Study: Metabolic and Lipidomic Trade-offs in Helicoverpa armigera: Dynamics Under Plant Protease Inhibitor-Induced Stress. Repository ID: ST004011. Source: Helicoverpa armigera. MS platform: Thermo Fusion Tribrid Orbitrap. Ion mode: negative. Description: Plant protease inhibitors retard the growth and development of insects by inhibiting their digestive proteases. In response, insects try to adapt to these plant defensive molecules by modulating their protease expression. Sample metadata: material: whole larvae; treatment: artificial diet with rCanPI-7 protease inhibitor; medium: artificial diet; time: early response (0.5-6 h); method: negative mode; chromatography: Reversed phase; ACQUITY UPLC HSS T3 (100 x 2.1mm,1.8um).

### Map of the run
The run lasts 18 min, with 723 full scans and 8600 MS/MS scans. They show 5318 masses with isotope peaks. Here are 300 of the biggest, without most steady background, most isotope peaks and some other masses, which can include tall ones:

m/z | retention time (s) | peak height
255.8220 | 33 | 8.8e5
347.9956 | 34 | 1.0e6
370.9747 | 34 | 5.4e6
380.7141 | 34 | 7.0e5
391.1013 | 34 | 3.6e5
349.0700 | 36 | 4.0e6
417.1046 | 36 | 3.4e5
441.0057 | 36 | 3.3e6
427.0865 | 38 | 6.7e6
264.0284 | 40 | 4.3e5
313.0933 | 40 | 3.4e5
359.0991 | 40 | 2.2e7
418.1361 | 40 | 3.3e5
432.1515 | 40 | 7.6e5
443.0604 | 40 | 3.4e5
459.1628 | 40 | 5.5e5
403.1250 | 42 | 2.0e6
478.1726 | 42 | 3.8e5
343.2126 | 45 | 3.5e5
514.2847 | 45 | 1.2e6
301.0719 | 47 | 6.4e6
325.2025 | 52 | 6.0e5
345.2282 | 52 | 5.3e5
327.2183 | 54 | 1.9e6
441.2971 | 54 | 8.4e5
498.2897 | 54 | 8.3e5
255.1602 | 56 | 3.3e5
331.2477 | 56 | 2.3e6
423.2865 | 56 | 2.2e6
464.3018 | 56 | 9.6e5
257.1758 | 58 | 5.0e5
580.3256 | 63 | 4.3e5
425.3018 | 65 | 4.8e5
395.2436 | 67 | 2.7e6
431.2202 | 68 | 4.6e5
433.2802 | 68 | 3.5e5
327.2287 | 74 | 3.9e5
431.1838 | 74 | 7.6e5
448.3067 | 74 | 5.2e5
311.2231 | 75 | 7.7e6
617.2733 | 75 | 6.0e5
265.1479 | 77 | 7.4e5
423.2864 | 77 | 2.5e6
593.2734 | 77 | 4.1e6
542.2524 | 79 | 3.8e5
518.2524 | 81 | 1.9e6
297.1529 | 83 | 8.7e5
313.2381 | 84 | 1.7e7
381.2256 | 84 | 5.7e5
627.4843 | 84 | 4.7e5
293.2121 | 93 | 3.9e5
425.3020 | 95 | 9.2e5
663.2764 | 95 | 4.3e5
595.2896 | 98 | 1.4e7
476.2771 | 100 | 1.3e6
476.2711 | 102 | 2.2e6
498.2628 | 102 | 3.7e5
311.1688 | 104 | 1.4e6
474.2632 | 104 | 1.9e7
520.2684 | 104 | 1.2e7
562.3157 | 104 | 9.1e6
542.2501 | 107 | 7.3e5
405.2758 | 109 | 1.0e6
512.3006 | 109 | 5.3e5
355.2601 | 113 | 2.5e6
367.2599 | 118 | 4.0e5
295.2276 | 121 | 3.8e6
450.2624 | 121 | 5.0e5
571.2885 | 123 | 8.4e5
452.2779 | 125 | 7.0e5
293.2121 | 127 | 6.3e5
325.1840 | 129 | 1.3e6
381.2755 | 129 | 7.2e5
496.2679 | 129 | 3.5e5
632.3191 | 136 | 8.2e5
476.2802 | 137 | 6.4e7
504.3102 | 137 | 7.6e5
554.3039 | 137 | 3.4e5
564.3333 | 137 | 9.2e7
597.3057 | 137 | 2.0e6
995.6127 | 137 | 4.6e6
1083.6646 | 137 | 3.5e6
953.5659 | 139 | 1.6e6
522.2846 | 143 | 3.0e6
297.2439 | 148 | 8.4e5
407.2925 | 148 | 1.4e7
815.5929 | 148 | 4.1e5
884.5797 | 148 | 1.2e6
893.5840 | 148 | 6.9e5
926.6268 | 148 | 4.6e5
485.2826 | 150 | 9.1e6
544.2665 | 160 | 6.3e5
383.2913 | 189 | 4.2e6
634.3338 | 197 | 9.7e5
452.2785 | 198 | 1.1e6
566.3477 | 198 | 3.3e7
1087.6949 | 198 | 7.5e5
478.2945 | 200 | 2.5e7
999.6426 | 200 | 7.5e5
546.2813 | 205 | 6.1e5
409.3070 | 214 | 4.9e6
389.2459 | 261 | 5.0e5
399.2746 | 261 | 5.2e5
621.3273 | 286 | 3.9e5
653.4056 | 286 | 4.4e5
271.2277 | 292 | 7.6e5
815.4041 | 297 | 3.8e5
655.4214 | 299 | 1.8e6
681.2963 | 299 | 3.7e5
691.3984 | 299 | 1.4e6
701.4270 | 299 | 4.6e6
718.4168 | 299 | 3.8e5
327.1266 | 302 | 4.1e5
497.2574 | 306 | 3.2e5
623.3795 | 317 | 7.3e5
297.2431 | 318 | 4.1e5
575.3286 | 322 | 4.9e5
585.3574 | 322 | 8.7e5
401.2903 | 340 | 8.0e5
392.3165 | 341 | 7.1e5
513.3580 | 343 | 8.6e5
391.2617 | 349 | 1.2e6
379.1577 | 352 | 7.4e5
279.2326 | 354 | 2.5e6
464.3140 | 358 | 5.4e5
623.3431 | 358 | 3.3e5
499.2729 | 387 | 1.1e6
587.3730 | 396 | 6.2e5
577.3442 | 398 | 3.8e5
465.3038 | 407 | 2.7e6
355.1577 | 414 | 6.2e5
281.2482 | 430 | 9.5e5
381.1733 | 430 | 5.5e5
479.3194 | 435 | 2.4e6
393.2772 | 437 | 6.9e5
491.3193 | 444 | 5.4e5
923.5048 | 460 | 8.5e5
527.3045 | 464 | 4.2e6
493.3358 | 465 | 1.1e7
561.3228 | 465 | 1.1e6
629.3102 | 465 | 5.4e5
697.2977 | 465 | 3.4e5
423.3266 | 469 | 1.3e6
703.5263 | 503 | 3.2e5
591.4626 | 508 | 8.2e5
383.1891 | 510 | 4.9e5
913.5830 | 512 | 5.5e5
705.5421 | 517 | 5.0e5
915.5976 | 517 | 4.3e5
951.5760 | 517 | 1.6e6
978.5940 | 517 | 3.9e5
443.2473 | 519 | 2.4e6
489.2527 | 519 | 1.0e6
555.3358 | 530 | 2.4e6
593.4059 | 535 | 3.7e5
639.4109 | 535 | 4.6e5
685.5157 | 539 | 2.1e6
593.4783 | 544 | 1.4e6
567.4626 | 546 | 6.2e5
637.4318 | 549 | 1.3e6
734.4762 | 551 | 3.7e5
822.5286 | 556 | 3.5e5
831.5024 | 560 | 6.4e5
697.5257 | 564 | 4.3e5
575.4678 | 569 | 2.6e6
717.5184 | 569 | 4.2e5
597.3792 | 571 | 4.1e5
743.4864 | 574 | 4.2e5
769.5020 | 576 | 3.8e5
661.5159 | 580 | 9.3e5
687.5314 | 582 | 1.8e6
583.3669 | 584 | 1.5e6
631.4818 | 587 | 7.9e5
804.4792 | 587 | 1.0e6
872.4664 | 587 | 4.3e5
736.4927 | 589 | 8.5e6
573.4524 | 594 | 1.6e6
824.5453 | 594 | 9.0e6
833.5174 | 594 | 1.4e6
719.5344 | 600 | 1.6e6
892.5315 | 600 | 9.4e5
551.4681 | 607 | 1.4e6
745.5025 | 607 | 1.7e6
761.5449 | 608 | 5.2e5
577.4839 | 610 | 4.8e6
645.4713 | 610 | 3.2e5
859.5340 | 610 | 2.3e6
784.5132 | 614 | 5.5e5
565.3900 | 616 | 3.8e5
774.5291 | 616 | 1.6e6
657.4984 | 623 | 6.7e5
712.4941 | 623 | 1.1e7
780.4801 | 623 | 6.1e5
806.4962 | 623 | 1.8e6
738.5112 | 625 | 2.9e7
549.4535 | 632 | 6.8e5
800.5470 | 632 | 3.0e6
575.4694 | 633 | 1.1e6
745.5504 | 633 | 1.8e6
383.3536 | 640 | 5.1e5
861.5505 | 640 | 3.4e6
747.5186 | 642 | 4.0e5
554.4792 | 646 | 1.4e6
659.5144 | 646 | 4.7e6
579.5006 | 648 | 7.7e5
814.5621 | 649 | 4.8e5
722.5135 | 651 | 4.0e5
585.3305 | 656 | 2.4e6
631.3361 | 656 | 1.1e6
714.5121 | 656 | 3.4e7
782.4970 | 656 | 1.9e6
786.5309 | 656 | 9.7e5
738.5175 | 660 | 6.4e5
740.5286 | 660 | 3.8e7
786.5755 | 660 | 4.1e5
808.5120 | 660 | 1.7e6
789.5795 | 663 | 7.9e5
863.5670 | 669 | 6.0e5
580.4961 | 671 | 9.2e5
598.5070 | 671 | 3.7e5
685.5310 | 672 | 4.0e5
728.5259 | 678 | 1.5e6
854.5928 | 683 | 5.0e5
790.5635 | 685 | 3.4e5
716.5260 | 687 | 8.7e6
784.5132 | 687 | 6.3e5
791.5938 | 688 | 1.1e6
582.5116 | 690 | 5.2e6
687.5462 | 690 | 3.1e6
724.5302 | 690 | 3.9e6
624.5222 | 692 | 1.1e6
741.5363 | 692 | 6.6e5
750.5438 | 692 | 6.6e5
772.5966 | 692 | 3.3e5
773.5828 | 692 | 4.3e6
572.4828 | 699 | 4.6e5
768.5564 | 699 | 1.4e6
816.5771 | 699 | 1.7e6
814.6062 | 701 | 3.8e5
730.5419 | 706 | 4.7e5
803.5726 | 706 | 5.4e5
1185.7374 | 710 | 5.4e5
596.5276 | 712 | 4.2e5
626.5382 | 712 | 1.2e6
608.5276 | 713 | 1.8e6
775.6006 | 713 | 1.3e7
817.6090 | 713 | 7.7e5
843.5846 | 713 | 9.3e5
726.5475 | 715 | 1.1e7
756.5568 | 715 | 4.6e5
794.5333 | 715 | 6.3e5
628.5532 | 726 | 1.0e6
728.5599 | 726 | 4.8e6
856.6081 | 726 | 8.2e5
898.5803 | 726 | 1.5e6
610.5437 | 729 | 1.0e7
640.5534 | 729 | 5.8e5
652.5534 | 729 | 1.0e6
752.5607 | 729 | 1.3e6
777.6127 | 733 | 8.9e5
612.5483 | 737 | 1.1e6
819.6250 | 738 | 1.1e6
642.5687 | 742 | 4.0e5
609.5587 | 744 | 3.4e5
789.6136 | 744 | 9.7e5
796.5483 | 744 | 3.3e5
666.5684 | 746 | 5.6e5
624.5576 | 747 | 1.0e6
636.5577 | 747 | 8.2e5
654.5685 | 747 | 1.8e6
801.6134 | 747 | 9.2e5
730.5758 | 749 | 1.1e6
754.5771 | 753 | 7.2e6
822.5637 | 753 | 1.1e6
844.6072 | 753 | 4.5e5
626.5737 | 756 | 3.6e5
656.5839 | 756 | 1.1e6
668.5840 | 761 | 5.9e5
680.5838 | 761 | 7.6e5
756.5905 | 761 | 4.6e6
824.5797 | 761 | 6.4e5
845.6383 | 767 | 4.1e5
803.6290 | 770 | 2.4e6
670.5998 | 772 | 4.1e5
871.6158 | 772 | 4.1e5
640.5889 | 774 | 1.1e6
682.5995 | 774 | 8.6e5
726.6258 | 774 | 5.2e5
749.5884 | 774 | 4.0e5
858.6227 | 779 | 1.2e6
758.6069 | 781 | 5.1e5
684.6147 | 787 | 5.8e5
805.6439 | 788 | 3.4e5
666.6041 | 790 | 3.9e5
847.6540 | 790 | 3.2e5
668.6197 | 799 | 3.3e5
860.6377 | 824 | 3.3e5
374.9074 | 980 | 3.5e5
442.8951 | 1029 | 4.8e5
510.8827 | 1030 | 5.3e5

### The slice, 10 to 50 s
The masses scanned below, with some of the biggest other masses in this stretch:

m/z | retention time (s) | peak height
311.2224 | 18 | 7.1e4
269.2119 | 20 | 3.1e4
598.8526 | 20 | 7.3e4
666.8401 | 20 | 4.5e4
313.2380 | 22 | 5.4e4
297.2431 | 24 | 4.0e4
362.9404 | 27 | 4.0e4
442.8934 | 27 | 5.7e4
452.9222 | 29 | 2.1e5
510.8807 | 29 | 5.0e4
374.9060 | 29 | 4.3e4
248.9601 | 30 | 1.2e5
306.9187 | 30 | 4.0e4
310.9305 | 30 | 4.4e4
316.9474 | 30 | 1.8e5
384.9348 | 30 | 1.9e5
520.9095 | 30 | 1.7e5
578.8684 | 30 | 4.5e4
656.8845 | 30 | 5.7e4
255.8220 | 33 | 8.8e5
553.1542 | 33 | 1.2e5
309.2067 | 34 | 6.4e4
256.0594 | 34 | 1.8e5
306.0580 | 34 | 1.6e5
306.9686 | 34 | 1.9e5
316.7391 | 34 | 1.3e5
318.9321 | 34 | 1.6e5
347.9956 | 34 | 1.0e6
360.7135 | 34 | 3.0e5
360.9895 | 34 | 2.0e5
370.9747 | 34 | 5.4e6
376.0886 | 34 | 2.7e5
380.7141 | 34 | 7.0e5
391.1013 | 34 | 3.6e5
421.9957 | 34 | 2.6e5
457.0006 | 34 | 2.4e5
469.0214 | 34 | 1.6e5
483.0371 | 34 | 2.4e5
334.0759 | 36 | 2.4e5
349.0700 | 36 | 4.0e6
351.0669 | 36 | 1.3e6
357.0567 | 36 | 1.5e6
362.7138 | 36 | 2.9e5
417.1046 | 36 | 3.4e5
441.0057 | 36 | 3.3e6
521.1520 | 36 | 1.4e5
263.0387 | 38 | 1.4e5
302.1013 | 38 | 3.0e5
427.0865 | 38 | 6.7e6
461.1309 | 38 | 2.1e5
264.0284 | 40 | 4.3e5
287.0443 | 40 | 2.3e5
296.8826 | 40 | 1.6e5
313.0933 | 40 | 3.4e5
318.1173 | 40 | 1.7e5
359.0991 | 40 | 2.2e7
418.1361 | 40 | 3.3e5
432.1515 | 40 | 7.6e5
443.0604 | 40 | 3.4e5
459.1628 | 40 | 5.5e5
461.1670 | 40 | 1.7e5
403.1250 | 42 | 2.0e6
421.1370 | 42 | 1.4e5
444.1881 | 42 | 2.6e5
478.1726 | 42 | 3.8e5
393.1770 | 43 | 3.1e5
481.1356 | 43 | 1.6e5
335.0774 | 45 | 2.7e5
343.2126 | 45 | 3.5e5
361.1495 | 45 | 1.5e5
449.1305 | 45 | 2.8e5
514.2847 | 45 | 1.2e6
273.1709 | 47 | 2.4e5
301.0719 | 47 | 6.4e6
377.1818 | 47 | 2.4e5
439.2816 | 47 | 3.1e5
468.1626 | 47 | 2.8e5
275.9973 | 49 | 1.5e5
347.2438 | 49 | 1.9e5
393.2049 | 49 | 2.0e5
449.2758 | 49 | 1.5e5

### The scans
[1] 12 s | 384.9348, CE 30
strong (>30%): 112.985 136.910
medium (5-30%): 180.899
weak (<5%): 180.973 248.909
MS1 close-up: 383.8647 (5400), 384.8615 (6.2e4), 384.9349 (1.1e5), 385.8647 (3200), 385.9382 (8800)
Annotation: Likely inorganic or metal-containing ion. (p = 0.80)

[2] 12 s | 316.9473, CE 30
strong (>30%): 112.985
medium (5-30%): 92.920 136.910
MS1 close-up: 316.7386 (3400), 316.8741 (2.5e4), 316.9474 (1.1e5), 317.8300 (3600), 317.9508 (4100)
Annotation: Likely inorganic or metal-containing ion. (p = 0.80)

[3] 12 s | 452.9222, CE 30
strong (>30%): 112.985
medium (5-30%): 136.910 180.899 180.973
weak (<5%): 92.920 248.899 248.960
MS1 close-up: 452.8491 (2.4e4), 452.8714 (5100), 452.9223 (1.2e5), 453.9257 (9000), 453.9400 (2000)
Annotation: Likely inorganic or metal-containing ion. (p = 0.80)

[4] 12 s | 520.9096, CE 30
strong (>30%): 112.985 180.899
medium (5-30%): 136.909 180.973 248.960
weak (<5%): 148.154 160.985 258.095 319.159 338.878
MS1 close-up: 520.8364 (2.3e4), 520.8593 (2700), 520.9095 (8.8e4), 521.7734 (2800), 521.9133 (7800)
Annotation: Likely inorganic or metal-containing ion. (p = 0.80)

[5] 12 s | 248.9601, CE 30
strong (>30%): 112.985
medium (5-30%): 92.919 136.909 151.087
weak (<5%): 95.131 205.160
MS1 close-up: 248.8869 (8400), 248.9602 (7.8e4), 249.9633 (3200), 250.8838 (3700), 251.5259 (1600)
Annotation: Likely inorganic or metal-containing ion. A better scan would help confirm this. (p = 0.78)

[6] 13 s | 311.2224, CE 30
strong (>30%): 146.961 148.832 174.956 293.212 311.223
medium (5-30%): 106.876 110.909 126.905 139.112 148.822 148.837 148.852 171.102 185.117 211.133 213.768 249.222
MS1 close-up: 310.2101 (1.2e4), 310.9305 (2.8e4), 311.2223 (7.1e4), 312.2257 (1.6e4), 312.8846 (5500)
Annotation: Ion formula probably C18H31O4-. Some main peaks are unassigned, so the spectrum may be mixed.

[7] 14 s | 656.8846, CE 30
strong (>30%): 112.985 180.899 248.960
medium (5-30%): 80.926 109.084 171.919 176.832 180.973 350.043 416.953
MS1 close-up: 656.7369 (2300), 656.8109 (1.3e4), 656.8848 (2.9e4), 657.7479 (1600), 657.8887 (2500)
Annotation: Likely inorganic or metal-containing ion. (p = 0.80)

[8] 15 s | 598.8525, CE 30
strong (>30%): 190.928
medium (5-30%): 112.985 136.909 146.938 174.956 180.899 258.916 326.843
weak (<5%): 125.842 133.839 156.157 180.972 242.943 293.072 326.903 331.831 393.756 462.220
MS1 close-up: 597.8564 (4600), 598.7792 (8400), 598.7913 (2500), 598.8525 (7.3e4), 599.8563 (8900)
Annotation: Likely inorganic or metal-containing ion. (p = 0.80)

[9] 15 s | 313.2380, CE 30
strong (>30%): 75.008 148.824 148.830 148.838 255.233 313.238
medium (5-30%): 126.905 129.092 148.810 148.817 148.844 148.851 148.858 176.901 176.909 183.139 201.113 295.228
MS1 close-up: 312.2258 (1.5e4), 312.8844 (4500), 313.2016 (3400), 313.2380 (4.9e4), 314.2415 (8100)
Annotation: Composition C18H33O4-; not identified further. Some main peaks are unassigned, so the spectrum may be mixed.

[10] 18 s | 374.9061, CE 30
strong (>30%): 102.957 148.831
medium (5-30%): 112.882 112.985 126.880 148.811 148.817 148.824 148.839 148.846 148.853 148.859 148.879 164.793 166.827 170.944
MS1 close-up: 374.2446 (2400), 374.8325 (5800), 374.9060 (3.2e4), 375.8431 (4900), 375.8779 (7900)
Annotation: Likely inorganic or metal-containing ion. (p = 0.80)

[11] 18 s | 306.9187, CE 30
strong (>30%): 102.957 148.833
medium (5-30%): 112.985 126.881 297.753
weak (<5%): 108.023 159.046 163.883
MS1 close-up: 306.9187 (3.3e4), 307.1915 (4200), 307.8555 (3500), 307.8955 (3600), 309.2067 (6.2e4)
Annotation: Likely inorganic or metal-containing ion. (p = 0.80)

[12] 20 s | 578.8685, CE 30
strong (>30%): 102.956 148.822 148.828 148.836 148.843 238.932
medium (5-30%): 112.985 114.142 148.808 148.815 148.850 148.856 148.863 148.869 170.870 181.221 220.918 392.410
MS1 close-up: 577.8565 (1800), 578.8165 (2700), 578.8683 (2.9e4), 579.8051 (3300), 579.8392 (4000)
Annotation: Likely inorganic or metal-containing ion. (p = 0.80)

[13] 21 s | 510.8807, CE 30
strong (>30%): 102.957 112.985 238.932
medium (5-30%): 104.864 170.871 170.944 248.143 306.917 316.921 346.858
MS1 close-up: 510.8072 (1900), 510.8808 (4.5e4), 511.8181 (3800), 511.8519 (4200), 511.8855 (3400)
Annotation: Likely inorganic or metal-containing ion. (p = 0.80)

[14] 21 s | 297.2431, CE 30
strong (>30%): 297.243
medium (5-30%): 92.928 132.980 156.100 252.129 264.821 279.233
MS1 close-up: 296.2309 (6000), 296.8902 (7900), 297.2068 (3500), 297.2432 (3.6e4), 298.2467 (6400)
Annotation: Composition C18H33O3-; not identified further.

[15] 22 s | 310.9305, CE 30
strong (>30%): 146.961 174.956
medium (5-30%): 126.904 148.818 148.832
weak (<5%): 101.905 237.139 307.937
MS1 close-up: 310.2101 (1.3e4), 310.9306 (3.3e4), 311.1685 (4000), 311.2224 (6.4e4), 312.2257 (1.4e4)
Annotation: Likely inorganic or metal-containing ion. A better scan would help confirm this. (p = 0.78) The spectrum may be mixed.

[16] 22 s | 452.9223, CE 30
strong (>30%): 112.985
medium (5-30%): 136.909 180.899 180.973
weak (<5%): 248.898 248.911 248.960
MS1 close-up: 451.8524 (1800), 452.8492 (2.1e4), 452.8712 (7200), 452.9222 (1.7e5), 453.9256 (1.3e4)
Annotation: Likely inorganic or metal-containing ion. (p = 0.80)

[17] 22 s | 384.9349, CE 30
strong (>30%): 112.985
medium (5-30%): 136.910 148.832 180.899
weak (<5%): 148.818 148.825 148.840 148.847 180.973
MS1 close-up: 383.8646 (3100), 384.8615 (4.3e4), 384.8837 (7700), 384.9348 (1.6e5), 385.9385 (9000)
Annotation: Likely inorganic or metal-containing ion. (p = 0.80)

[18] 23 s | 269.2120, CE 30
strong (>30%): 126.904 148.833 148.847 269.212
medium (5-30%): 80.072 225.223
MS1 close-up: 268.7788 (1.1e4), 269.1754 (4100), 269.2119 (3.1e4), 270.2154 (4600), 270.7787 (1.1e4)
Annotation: Likely inorganic or metal-containing ion. (p = 0.80)

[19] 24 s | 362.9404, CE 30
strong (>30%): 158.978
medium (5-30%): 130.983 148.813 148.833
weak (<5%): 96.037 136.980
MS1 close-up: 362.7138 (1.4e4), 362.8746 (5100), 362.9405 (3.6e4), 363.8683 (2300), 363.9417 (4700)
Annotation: Likely inorganic or metal-containing ion. (p = 0.80)

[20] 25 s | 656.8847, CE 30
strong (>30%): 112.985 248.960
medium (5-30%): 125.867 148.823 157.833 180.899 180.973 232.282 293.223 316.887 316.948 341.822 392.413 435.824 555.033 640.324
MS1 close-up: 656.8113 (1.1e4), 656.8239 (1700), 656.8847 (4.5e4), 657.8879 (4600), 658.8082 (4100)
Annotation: Likely inorganic or metal-containing ion. (p = 0.80)

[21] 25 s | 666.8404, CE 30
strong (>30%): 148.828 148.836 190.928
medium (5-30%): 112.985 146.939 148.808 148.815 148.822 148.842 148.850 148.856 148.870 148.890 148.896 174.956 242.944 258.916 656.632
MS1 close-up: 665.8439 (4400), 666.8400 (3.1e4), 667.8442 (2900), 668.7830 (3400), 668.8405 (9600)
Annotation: Likely inorganic or metal-containing ion. (p = 0.80)

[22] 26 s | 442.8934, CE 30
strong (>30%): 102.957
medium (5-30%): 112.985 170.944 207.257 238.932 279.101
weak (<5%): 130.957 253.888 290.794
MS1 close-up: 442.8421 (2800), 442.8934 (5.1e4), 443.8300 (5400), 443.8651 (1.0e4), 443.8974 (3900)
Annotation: Likely inorganic or metal-containing ion. (p = 0.80)

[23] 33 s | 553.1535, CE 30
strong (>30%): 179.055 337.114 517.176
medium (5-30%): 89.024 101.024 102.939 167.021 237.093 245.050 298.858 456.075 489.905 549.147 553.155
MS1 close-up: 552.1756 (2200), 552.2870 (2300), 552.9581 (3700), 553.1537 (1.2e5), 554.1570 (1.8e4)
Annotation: C19H34ClO16-; most likely C19H34O16 as [M+Cl]-. No structure assigned. (p = 0.92).
Assigned peaks: 89.024 C3H5O3- | 101.024 C4H5O3- | 179.055 C6H11O6- | 245.050 C6H13O10- | 337.114 C13H21O10- | 517.176 C19H33O16- (loss of HCl) | 553.155 C19H34ClO16- precursor

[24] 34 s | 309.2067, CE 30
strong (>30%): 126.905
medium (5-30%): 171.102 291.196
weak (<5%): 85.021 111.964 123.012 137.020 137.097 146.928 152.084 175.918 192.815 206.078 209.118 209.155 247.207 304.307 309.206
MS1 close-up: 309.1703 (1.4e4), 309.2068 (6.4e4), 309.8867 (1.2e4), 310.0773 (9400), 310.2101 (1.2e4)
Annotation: Composition C18H29O4-; not identified further. A better scan would help confirm this. Some main peaks are unassigned, so the spectrum may be mixed.

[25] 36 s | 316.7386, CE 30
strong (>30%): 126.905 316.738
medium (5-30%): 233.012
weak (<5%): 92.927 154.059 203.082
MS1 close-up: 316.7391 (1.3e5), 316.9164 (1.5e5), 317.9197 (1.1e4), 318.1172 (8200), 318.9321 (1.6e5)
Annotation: Likely inorganic or metal-containing ion. (p = 0.65) The spectrum may be mixed.

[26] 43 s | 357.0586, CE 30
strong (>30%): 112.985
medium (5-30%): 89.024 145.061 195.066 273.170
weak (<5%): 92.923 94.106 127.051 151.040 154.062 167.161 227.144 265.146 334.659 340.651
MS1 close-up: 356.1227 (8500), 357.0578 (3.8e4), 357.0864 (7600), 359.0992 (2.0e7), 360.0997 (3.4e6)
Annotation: Composition C16H14NaO8-; not identified further. Another ion of the same compound would help confirm this. (p = 0.96).
Assigned peaks: 89.024 C3H5O3- | 112.985 C2H2NaO4- | 195.066 C10H11O4- (loss of C6H3NaO4)

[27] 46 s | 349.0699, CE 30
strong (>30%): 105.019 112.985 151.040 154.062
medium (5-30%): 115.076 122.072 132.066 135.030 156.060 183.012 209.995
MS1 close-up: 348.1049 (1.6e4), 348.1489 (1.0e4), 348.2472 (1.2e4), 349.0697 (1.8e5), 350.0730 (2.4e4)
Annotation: Ion formula probably C14H18ClO8-. A better scan would help confirm this.

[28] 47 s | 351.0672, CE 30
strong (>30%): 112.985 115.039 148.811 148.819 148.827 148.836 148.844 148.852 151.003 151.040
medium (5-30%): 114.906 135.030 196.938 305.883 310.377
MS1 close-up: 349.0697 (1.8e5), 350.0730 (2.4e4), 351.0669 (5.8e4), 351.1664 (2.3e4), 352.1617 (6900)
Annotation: Likely inorganic or metal-containing ion. (p = 0.65)

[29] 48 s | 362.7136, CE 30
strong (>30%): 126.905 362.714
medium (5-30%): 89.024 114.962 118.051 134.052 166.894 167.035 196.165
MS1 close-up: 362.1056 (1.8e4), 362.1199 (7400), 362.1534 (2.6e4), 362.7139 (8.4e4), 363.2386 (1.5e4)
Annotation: Likely inorganic or metal-containing ion. A better scan would help confirm this. (p = 0.78) The spectrum may be mixed.

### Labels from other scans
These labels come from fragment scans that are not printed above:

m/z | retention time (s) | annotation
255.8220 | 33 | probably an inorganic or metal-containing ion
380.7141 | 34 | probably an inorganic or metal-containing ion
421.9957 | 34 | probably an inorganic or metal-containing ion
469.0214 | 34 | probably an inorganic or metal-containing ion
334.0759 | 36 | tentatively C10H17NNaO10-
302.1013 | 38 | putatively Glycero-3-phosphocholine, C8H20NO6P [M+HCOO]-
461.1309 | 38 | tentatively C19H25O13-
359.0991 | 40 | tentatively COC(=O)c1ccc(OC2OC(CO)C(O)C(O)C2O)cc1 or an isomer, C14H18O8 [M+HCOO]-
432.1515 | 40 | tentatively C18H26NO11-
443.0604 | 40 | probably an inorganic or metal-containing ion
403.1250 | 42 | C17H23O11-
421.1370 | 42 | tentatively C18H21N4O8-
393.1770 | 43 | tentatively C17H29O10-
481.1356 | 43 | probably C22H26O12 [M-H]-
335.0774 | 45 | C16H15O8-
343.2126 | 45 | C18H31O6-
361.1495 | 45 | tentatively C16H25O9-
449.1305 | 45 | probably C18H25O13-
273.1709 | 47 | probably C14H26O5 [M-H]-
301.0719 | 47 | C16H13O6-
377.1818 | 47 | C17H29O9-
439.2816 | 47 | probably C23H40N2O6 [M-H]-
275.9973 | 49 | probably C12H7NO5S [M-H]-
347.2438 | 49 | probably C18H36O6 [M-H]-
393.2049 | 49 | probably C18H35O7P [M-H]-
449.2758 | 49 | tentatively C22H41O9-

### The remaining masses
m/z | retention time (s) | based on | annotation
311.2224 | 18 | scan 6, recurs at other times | tentatively C18H31O4- (the spectrum may be mixed) (perhaps background, or a peak's tail)
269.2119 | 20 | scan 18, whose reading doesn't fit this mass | unlabelled
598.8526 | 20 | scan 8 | probably an inorganic or metal-containing ion
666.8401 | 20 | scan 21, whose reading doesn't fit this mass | unlabelled
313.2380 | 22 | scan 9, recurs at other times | probably C18H33O4- (the spectrum may be mixed) (perhaps background, or a peak's tail)
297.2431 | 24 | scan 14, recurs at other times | probably C18H33O3- (perhaps background, or a peak's tail)
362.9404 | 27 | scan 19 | probably an inorganic or metal-containing ion
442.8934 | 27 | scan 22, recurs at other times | probably an inorganic or metal-containing ion (perhaps background, or a peak's tail)
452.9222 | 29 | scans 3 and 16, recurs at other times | probably an inorganic or metal-containing ion (perhaps background, or a peak's tail)
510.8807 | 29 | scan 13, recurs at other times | probably an inorganic or metal-containing ion (perhaps background, or a peak's tail)
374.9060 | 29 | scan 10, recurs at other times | probably an inorganic or metal-containing ion (perhaps background, or a peak's tail)
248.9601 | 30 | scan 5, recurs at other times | probably an inorganic or metal-containing ion (perhaps background, or a peak's tail)
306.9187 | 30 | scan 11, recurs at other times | probably an inorganic or metal-containing ion (perhaps background, or a peak's tail)
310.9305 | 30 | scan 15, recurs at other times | probably an inorganic or metal-containing ion (perhaps background, or a peak's tail)
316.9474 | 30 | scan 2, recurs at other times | probably an inorganic or metal-containing ion (perhaps background, or a peak's tail)
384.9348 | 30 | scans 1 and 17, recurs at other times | probably an inorganic or metal-containing ion (perhaps background, or a peak's tail)
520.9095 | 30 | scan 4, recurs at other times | probably an inorganic or metal-containing ion (perhaps background, or a peak's tail)
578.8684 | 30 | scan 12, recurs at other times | probably an inorganic or metal-containing ion (perhaps background, or a peak's tail)
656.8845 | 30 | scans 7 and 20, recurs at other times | probably an inorganic or metal-containing ion (perhaps background, or a peak's tail)
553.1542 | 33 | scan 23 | probably C19H34O16 [M+Cl]-
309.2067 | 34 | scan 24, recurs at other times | probably C18H29O4- (the spectrum may be mixed) (perhaps background, or a peak's tail)
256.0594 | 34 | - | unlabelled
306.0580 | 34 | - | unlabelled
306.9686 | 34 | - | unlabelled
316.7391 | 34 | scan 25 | probably an inorganic or metal-containing ion
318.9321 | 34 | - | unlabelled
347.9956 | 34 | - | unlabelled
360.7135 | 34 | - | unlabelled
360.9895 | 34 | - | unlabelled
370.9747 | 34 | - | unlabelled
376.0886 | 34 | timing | probably [M+NO3]- of the molecule that gives 349.0700 (tentatively C14H18O8)
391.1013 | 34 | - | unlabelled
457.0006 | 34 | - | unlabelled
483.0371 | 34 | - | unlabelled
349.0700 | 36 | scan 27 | tentatively C14H18ClO8-, which with 376.0886 fits [M+Cl]- of C14H18O8
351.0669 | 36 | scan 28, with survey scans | probably an isotope peak of 349.0700
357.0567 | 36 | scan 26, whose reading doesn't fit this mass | unlabelled
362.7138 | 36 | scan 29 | probably an inorganic or metal-containing ion
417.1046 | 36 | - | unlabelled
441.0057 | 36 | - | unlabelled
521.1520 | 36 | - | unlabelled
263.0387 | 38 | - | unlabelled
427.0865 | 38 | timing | probably [M+HCOO+HCOONa]- of the molecule that gives 359.0991 (tentatively COC(=O)c1ccc(OC2OC(CO)C(O)C(O)C2O)cc1 or an isomer)
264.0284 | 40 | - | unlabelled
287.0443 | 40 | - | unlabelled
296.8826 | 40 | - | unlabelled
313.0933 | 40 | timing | probably [M-H]- of the molecule that gives 359.0991 (tentatively COC(=O)c1ccc(OC2OC(CO)C(O)C(O)C2O)cc1 or an isomer)
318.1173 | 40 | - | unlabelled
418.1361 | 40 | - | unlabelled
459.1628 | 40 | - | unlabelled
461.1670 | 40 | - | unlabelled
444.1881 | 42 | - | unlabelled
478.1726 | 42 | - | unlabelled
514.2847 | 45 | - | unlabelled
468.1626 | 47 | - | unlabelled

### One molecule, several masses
- At 36 s, 2 masses probably come from one molecule, C14H18O8: 349.0700 [M+Cl]- and 376.0886 [M+NO3]-.
- At 40 s, 3 masses probably come from one molecule, tentatively COC(=O)c1ccc(OC2OC(CO)C(O)C(O)C2O)cc1 or an isomer (C14H18O8): 359.0991 [M+HCOO]-, 313.0933 [M-H]- and 427.0865 [M+HCOO+HCOONa]-.